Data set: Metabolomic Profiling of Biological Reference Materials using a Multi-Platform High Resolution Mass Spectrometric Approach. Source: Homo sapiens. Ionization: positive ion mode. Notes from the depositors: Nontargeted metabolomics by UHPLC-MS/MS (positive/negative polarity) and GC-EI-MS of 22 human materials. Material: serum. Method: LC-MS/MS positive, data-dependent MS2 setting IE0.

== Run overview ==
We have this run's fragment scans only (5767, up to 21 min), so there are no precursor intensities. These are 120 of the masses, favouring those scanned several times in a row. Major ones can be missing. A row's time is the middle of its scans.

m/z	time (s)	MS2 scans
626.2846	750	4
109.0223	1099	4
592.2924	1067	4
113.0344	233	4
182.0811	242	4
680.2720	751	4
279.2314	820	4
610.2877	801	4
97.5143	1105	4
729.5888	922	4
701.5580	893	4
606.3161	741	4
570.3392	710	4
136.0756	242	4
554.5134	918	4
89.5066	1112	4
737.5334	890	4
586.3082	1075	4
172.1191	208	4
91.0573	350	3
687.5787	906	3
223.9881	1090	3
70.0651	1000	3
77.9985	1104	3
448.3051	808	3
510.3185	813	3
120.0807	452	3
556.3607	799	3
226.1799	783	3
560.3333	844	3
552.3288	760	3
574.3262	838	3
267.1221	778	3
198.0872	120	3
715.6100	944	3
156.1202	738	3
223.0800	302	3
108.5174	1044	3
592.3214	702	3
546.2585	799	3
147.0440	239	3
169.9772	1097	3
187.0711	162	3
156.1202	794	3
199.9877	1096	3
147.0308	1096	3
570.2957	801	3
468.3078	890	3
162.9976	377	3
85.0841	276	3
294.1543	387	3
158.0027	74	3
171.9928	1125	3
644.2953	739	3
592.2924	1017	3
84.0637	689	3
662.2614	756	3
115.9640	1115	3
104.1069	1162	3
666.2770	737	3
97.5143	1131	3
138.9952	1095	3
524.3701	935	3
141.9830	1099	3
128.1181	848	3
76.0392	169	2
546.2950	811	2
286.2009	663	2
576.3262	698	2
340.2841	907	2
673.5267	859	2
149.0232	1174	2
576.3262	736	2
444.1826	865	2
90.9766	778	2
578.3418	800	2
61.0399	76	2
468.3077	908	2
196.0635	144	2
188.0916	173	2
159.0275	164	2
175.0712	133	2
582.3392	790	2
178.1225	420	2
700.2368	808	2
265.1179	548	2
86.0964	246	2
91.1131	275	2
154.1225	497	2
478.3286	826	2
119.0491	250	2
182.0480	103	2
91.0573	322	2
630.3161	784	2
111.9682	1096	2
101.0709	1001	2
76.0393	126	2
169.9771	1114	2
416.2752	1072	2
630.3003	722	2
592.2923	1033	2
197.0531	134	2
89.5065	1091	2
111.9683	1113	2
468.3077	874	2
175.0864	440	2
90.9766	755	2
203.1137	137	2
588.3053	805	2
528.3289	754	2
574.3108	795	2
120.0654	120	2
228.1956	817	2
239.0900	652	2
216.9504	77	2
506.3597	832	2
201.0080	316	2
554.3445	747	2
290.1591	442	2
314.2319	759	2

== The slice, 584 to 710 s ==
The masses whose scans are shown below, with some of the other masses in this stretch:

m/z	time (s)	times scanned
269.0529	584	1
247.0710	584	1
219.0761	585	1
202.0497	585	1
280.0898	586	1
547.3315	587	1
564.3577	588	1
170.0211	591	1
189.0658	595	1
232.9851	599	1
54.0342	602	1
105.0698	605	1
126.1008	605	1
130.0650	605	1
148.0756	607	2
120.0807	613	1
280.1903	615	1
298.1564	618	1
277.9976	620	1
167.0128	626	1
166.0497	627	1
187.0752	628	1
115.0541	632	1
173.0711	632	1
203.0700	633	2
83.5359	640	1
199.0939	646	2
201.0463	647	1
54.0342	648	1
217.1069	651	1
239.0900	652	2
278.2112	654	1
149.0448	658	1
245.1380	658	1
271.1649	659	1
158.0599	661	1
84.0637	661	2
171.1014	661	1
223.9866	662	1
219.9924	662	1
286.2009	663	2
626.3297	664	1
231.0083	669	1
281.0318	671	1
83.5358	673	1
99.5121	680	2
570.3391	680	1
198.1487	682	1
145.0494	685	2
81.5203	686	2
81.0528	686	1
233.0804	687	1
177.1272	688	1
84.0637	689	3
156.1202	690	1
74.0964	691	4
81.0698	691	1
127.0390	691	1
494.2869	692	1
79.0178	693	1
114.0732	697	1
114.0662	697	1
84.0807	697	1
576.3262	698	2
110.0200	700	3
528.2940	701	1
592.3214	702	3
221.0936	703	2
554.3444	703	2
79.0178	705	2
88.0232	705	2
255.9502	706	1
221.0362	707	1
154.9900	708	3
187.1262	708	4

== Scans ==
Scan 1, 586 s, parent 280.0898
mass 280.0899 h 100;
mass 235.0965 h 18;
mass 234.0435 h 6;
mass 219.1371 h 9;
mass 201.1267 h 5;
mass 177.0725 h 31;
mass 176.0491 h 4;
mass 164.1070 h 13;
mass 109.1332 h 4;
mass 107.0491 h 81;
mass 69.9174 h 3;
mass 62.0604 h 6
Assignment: Low-mass fragments fit 62.0604 C2H8NO+.

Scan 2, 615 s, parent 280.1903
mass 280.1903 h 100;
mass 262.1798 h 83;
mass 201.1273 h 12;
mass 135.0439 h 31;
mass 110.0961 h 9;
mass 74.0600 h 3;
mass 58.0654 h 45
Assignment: Likely Tramadol N-Oxide, COc1cccc(C2(O)CCCCC2C[N+](C)(C)[O-])c1 (C16H25NO3, [M+H]+). (p = 0.80). Likely class: Phenol ethers.
Ranked candidates for C16H25NO3 [M+H]+:
- Tramadol N-Oxide, COc1cccc(C2(O)CCCCC2C[N+](C)(C)[O-])c1 (0.80)
- C[N+](C)([O-])CC(c1ccc(O)cc1)C1(O)CCCCC1 (0.04)
- none of these (0.16)
Peak formulas, by exact mass:
- m/z 280.1903 precursor
- m/z 262.1798 C16H24NO2+ loss of H2O
- m/z 201.1273 C14H17O+
- m/z 135.0439 C8H7O2+
- m/z 110.0961 C7H12N+
- m/z 58.0654 C3H8N+ dimethyliminium

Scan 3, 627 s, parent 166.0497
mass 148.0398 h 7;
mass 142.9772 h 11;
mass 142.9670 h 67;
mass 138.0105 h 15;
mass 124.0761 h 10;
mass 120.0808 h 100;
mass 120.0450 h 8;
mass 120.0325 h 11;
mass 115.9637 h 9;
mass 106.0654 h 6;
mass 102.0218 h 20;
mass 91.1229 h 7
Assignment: Composition C8H8NO3+; not identified further. This ion alone may not settle the call.

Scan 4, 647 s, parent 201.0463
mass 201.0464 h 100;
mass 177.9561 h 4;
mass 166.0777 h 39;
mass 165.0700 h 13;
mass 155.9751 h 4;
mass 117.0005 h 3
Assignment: C13H10Cl+; most likely C13H9Cl as [M+H]+. No structure assigned. (p = 0.88).
Ranked candidates for C13H9Cl [M+H]+:
- 8-chloro-2H-fluorene, Clc1cccc2c1=CC1=CCC=CC=21 (0.35)
- 3-(4-chlorophenyl)bicyclo[4.1.0]hepta-1(6),2,4-triene, Clc1ccc(-c2ccc3c(c2)C3)cc1 (0.17)
- 1-(3-chloroprop-1-ynyl)naphthalene, ClCC#Cc1cccc2ccccc12 (0.05)
- none of these (0.43)
Peak formulas, by exact mass:
- m/z 201.0464 precursor
- m/z 166.0777 C13H10+•
- m/z 165.0700 C13H9+ loss of HCl

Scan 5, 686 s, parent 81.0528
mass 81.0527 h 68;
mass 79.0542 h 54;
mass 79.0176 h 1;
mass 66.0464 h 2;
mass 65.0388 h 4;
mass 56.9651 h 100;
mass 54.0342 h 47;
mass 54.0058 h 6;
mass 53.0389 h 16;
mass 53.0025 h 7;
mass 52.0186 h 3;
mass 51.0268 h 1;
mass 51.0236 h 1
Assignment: Unassigned.

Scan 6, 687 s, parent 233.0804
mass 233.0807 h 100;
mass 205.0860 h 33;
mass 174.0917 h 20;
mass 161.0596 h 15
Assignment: Tentative composition C13H13O4+. (p = 0.68).
Ranked candidates for C13H12O4 [M+H]+:
- 4,5,8-trihydroxy-2,6-dimethylnaphthalene-1-carbaldehyde, Cc1cc(O)c2c(C=O)c(C)cc(O)c2c1O (0.23)
- 3-(2,6-dimethoxyphenyl)furan-2-carbaldehyde, COc1cccc(OC)c1-c1ccoc1C=O (0.05)
- none of these (0.72)
Peak formulas, by exact mass:
- m/z 233.0807 precursor
- m/z 205.0860 C12H13O3+ loss of CO
- m/z 161.0596 C10H9O2+ loss of C3H4O2

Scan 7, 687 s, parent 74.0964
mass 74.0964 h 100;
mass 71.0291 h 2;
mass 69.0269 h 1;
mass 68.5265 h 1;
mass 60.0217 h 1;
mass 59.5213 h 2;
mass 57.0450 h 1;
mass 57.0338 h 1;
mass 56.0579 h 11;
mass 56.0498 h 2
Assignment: Tentative composition C4H12N+.

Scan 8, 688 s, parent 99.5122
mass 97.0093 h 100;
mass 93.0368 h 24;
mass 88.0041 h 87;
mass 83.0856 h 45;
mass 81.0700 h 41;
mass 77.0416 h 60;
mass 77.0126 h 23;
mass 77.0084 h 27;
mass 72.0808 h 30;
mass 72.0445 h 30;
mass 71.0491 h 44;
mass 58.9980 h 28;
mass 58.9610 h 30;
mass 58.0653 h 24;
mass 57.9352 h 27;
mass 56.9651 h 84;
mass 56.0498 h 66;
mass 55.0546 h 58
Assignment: Not annotated.

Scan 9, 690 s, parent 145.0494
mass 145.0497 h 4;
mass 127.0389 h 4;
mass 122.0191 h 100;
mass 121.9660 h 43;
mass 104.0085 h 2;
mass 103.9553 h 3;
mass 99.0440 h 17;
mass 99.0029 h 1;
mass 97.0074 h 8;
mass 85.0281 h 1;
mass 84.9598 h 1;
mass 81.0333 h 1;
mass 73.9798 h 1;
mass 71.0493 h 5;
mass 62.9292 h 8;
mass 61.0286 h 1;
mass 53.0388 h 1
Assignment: Composition C6H9O4+; not identified further. Much of the strong signal is not assigned to this ion.

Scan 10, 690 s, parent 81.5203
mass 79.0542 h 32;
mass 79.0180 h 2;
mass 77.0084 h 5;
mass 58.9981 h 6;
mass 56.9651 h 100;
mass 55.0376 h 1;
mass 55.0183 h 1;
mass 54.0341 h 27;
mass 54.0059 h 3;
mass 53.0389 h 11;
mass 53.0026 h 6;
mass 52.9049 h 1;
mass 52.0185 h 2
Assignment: No confident match or formula.

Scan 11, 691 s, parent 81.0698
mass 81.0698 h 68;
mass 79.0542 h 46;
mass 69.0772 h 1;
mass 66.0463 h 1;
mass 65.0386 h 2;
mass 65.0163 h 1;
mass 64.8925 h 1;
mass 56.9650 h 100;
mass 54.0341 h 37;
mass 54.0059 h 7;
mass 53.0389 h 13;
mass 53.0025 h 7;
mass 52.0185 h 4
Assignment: Composition C6H9+; not identified further. May be an in-source fragment.

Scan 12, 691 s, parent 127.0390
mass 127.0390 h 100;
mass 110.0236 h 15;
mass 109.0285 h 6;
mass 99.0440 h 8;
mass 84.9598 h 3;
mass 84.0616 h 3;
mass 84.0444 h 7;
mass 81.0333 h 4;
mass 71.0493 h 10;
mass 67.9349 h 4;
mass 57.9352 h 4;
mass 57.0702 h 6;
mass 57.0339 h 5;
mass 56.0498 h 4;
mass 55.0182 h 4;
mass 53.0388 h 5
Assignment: Composition C6H7O3+; not identified further.

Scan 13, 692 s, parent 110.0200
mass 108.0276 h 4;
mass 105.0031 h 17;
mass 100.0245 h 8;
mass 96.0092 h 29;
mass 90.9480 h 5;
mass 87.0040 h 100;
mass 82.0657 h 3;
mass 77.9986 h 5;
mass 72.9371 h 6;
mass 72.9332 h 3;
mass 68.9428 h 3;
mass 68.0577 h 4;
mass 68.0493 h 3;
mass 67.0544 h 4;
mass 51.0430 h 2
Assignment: Likely inorganic or metal-containing ion. (p = 0.92)

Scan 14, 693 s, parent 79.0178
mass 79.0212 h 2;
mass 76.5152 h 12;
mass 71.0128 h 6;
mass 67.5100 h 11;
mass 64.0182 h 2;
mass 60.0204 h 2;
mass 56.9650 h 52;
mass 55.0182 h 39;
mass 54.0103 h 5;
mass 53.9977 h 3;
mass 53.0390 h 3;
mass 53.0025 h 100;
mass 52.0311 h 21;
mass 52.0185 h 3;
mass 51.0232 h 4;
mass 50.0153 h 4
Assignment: Composition C5H3O+; not identified further. May be an in-source fragment.

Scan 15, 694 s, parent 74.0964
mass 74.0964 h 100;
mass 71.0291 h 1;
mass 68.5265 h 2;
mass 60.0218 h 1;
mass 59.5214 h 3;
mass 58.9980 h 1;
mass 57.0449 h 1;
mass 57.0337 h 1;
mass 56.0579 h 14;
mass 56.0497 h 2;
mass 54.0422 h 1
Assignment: Tentative composition C4H12N+.

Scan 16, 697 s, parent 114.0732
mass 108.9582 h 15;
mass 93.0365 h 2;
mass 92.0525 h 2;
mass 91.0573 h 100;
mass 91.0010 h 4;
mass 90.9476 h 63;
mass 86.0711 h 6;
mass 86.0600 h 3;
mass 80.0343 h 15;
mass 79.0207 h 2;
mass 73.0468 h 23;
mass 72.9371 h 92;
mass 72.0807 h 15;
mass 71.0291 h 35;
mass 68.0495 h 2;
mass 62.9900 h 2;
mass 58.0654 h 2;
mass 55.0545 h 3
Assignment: Unassigned.

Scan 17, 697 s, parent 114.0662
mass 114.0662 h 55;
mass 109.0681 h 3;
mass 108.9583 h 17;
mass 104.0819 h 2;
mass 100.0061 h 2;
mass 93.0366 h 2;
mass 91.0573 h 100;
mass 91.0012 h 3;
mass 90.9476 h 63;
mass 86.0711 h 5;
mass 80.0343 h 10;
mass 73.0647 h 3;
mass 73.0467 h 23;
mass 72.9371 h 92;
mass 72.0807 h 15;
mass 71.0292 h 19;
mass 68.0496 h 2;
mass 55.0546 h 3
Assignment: Tentative composition C4H8N3O+. This spectrum alone may not be enough to confirm it. Much of the strong signal is not assigned to this ion.

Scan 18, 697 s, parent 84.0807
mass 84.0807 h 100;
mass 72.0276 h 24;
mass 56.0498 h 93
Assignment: C5H10N+; most likely C5H9N as [M+H]+. No structure assigned. (p = 0.88).
Peak formulas, by exact mass:
- m/z 84.0807 precursor
- m/z 56.0498 C3H6N+ loss of C2H4

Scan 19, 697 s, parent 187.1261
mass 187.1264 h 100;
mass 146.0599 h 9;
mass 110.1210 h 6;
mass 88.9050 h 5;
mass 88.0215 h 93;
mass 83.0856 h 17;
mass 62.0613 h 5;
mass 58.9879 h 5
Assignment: C9H19N2S+; most likely C9H18N2S as [M+H]+. No structure assigned. (p = 0.82).
Ranked candidates for C9H18N2S [M+H]+:
- 3-butyl-2,3,6,7-tetrahydro-1,4-thiazepin-5-amine, CCCCC1CSCCC(N)=N1 (0.06)
- N-ethyl-4-propan-2-yl-1,3-thiazinan-2-imine, CCN=C1NC(C(C)C)CCS1 (0.05)
- CSCC(N)=NC1CCCCC1 (in silico) (0.03)
- none of these (0.86)
Peak formulas, by exact mass:
- m/z 187.1264 precursor
- m/z 88.0215 C3H6NS+ loss of C6H13N
- m/z 83.0856 C6H11+

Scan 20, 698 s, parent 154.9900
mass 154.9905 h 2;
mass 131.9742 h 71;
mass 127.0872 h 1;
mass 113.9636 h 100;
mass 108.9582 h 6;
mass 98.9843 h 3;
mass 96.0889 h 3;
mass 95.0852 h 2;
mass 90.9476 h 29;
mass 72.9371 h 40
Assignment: Likely inorganic or metal-containing ion. (p = 0.80)

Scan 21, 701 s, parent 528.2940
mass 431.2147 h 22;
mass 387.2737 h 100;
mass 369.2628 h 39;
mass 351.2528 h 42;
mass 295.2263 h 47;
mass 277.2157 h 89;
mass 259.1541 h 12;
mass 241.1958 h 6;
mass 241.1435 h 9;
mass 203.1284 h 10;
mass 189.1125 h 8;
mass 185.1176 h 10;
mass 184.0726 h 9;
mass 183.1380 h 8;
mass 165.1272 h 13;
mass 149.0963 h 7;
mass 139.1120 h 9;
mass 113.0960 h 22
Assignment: Tentative composition C23H47NO10P+. (p = 0.54).
Peak formulas, by exact mass:
- m/z 387.2737 C21H39O6+
- m/z 369.2628 C21H37O5+
- m/z 351.2528 C21H35O4+
- m/z 295.2263 C18H31O3+
- m/z 277.2157 C18H29O2+
- m/z 259.1541 C13H23O5+
- m/z 241.1958 C18H25+
- m/z 241.1435 C13H21O4+
- m/z 203.1284 C10H19O4+
- m/z 189.1125 C9H17O4+
- m/z 185.1176 C10H17O3+
- m/z 184.0726 C5H15NO4P+
- m/z 183.1380 C11H19O2+
- m/z 165.1272 C11H17O+
- m/z 149.0963 C10H13O+
- m/z 139.1120 C9H15O+
- m/z 113.0960 C7H13O+

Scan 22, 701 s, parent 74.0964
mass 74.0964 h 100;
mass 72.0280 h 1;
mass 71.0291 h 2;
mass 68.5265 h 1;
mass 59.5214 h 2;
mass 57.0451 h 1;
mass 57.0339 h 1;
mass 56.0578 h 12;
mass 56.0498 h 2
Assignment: Tentative composition C4H12N+.

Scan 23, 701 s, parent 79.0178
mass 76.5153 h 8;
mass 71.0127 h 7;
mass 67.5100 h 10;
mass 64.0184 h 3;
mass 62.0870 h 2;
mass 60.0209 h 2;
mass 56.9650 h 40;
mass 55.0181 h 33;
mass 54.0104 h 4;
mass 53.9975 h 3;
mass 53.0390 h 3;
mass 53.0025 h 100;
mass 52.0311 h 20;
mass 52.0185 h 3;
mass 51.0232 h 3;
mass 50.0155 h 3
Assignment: Composition C5H3O+; not identified further. May be an in-source fragment.

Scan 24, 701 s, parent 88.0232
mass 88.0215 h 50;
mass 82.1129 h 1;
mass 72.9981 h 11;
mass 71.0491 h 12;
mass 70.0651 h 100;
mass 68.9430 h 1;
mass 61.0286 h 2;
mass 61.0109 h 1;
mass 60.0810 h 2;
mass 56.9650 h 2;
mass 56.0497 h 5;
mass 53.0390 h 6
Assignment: Not annotated.

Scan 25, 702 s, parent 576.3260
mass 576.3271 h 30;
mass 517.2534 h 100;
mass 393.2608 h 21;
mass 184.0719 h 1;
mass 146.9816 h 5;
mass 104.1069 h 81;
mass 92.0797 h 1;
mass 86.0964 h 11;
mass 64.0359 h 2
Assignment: C26H52NNaO9P+; most likely C26H52NO9P as [M+Na]+. No structure assigned. (p = 0.98). Likely class: Glycerophospholipids.
Ranked candidates for C26H52NO9P [M+Na]+:
- CC(=O)OC(COCCCCCCCCCCCCCCCC(=O)O)COP(=O)([O-])OCC[N+](C)(C)C (0.06)
- none of these (0.94)
Peak formulas, by exact mass:
- m/z 576.3271 precursor
- m/z 517.2534 C23H43NaO9P+ loss of C3H9N
- m/z 393.2608 C21H38NaO5+
- m/z 146.9816 C2H5NaO4P+
- m/z 104.1069 C5H14NO+
- m/z 86.0964 C5H12N+

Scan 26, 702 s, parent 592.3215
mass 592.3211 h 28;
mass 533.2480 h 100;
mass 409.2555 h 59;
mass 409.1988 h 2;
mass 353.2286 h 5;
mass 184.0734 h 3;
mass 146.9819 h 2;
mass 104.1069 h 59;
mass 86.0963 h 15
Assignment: C26H52NNaO10P+; most likely C26H52NO10P as [M+Na]+. No structure assigned. (p = 0.79). Likely class: Glycerophospholipids.
Peak formulas, by exact mass:
- m/z 592.3211 precursor
- m/z 533.2480 C23H43NaO10P+ loss of C3H9N
- m/z 409.2555 C21H38NaO6+
- m/z 353.2286 C18H34NaO5+
- m/z 104.1069 C5H14NO+
- m/z 86.0963 C5H12N+

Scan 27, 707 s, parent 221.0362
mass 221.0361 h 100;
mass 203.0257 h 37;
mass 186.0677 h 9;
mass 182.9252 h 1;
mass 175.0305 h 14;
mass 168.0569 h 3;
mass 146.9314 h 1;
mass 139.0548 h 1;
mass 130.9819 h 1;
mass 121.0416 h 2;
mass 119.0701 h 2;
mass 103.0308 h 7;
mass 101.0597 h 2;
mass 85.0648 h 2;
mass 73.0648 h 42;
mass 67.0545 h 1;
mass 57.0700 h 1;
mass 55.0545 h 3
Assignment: Tentative composition C12H10ClO2+. (p = 0.76).
Peak formulas, by exact mass:
- m/z 221.0361 precursor
- m/z 203.0257 C12H8ClO+ loss of H2O
- m/z 186.0677 C12H10O2+•
- m/z 175.0305 C11H8Cl+ loss of CH2O2
- m/z 55.0545 C4H7+

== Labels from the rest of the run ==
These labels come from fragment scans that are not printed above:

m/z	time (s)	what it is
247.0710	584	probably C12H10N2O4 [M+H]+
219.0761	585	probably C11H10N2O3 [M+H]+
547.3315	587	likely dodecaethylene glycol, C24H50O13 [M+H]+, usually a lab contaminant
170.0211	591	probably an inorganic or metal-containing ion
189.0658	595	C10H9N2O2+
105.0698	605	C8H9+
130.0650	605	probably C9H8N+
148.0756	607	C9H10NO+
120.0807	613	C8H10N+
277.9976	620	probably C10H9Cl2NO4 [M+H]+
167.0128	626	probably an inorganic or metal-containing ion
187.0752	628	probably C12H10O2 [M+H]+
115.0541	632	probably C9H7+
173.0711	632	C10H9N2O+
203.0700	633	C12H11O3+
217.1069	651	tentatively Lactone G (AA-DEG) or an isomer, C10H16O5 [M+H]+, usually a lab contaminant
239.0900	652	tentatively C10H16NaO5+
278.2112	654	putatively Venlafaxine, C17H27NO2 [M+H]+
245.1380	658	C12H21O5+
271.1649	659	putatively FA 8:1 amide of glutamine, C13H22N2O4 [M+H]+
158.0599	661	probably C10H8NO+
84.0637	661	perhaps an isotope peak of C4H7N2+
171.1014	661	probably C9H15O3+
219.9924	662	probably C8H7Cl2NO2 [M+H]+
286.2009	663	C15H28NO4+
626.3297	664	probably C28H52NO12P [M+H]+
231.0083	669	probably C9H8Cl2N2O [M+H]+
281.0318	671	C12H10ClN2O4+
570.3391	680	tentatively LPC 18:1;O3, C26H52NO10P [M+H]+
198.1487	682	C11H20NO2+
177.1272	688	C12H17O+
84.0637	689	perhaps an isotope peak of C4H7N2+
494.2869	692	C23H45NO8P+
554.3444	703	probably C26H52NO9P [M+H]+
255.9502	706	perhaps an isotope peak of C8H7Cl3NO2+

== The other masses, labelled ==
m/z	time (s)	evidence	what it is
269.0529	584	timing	probably [M+Na]+ of the molecule that gives 247.0710 (C12H10N2O4)
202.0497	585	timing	probably [M+H-NH3]+ of the molecule that gives 219.0761 (C11H10N2O3)
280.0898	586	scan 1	no label
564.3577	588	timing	probably [M+NH4]+ of the molecule that gives 547.3315 (likely dodecaethylene glycol), usually a lab contaminant
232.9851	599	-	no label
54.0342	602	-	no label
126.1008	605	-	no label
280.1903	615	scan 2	likely Tramadol N-Oxide, C16H25NO3 [M+H]+
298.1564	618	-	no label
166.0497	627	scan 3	probably C8H8NO3+
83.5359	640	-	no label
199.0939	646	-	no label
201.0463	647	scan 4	probably C13H9Cl [M+H]+
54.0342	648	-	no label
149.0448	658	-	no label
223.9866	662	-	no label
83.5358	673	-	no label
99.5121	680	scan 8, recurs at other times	no label (perhaps background, or a peak's tail)
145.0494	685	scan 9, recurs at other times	probably C6H9O4+ (the spectrum may be mixed) (perhaps background, or a peak's tail)
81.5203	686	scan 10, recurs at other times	no label (perhaps background, or a peak's tail)
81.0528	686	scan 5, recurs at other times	no label (perhaps background, or a peak's tail)
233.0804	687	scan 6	tentatively C13H13O4+
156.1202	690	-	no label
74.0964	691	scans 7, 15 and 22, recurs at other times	tentatively C4H12N+ (perhaps background, or a peak's tail)
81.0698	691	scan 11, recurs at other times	probably C6H9+ (perhaps background, or a peak's tail)
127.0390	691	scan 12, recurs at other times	probably C6H7O3+ (perhaps background, or a peak's tail)
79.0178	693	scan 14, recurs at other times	probably C5H3O+ (perhaps background, or a peak's tail)
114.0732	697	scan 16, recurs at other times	no label (perhaps background, or a peak's tail)
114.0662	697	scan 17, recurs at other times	tentatively C4H8N3O+ (the spectrum may be mixed) (perhaps background, or a peak's tail)
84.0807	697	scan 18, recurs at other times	probably C5H9N [M+H]+ (perhaps background, or a peak's tail)
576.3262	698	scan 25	probably C26H52NO9P [M+Na]+
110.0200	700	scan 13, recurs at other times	probably an inorganic or metal-containing ion (perhaps background, or a peak's tail)
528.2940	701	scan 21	tentatively C23H47NO10P+
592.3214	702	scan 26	probably C26H52NO10P [M+Na]+
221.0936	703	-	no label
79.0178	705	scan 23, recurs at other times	probably C5H3O+ (perhaps background, or a peak's tail)
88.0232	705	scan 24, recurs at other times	no label (perhaps background, or a peak's tail)
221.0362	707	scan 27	tentatively C12H10ClO2+
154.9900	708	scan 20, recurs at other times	probably an inorganic or metal-containing ion (perhaps background, or a peak's tail)
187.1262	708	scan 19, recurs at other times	probably C9H18N2S [M+H]+ (perhaps background, or a peak's tail)

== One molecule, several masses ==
- At 584 s, 2 masses probably come from one molecule, C12H10N2O4: 247.0710 [M+H]+ and 269.0529 [M+Na]+.
- At 585 s, 2 masses probably come from one molecule, C11H10N2O3: 219.0761 [M+H]+ and 202.0497 [M+H-NH3]+.
- At 587 s, 2 masses probably come from one molecule, likely dodecaethylene glycol (C24H50O13), usually a lab contaminant: 547.3315 [M+H]+ and 564.3577 [M+NH4]+.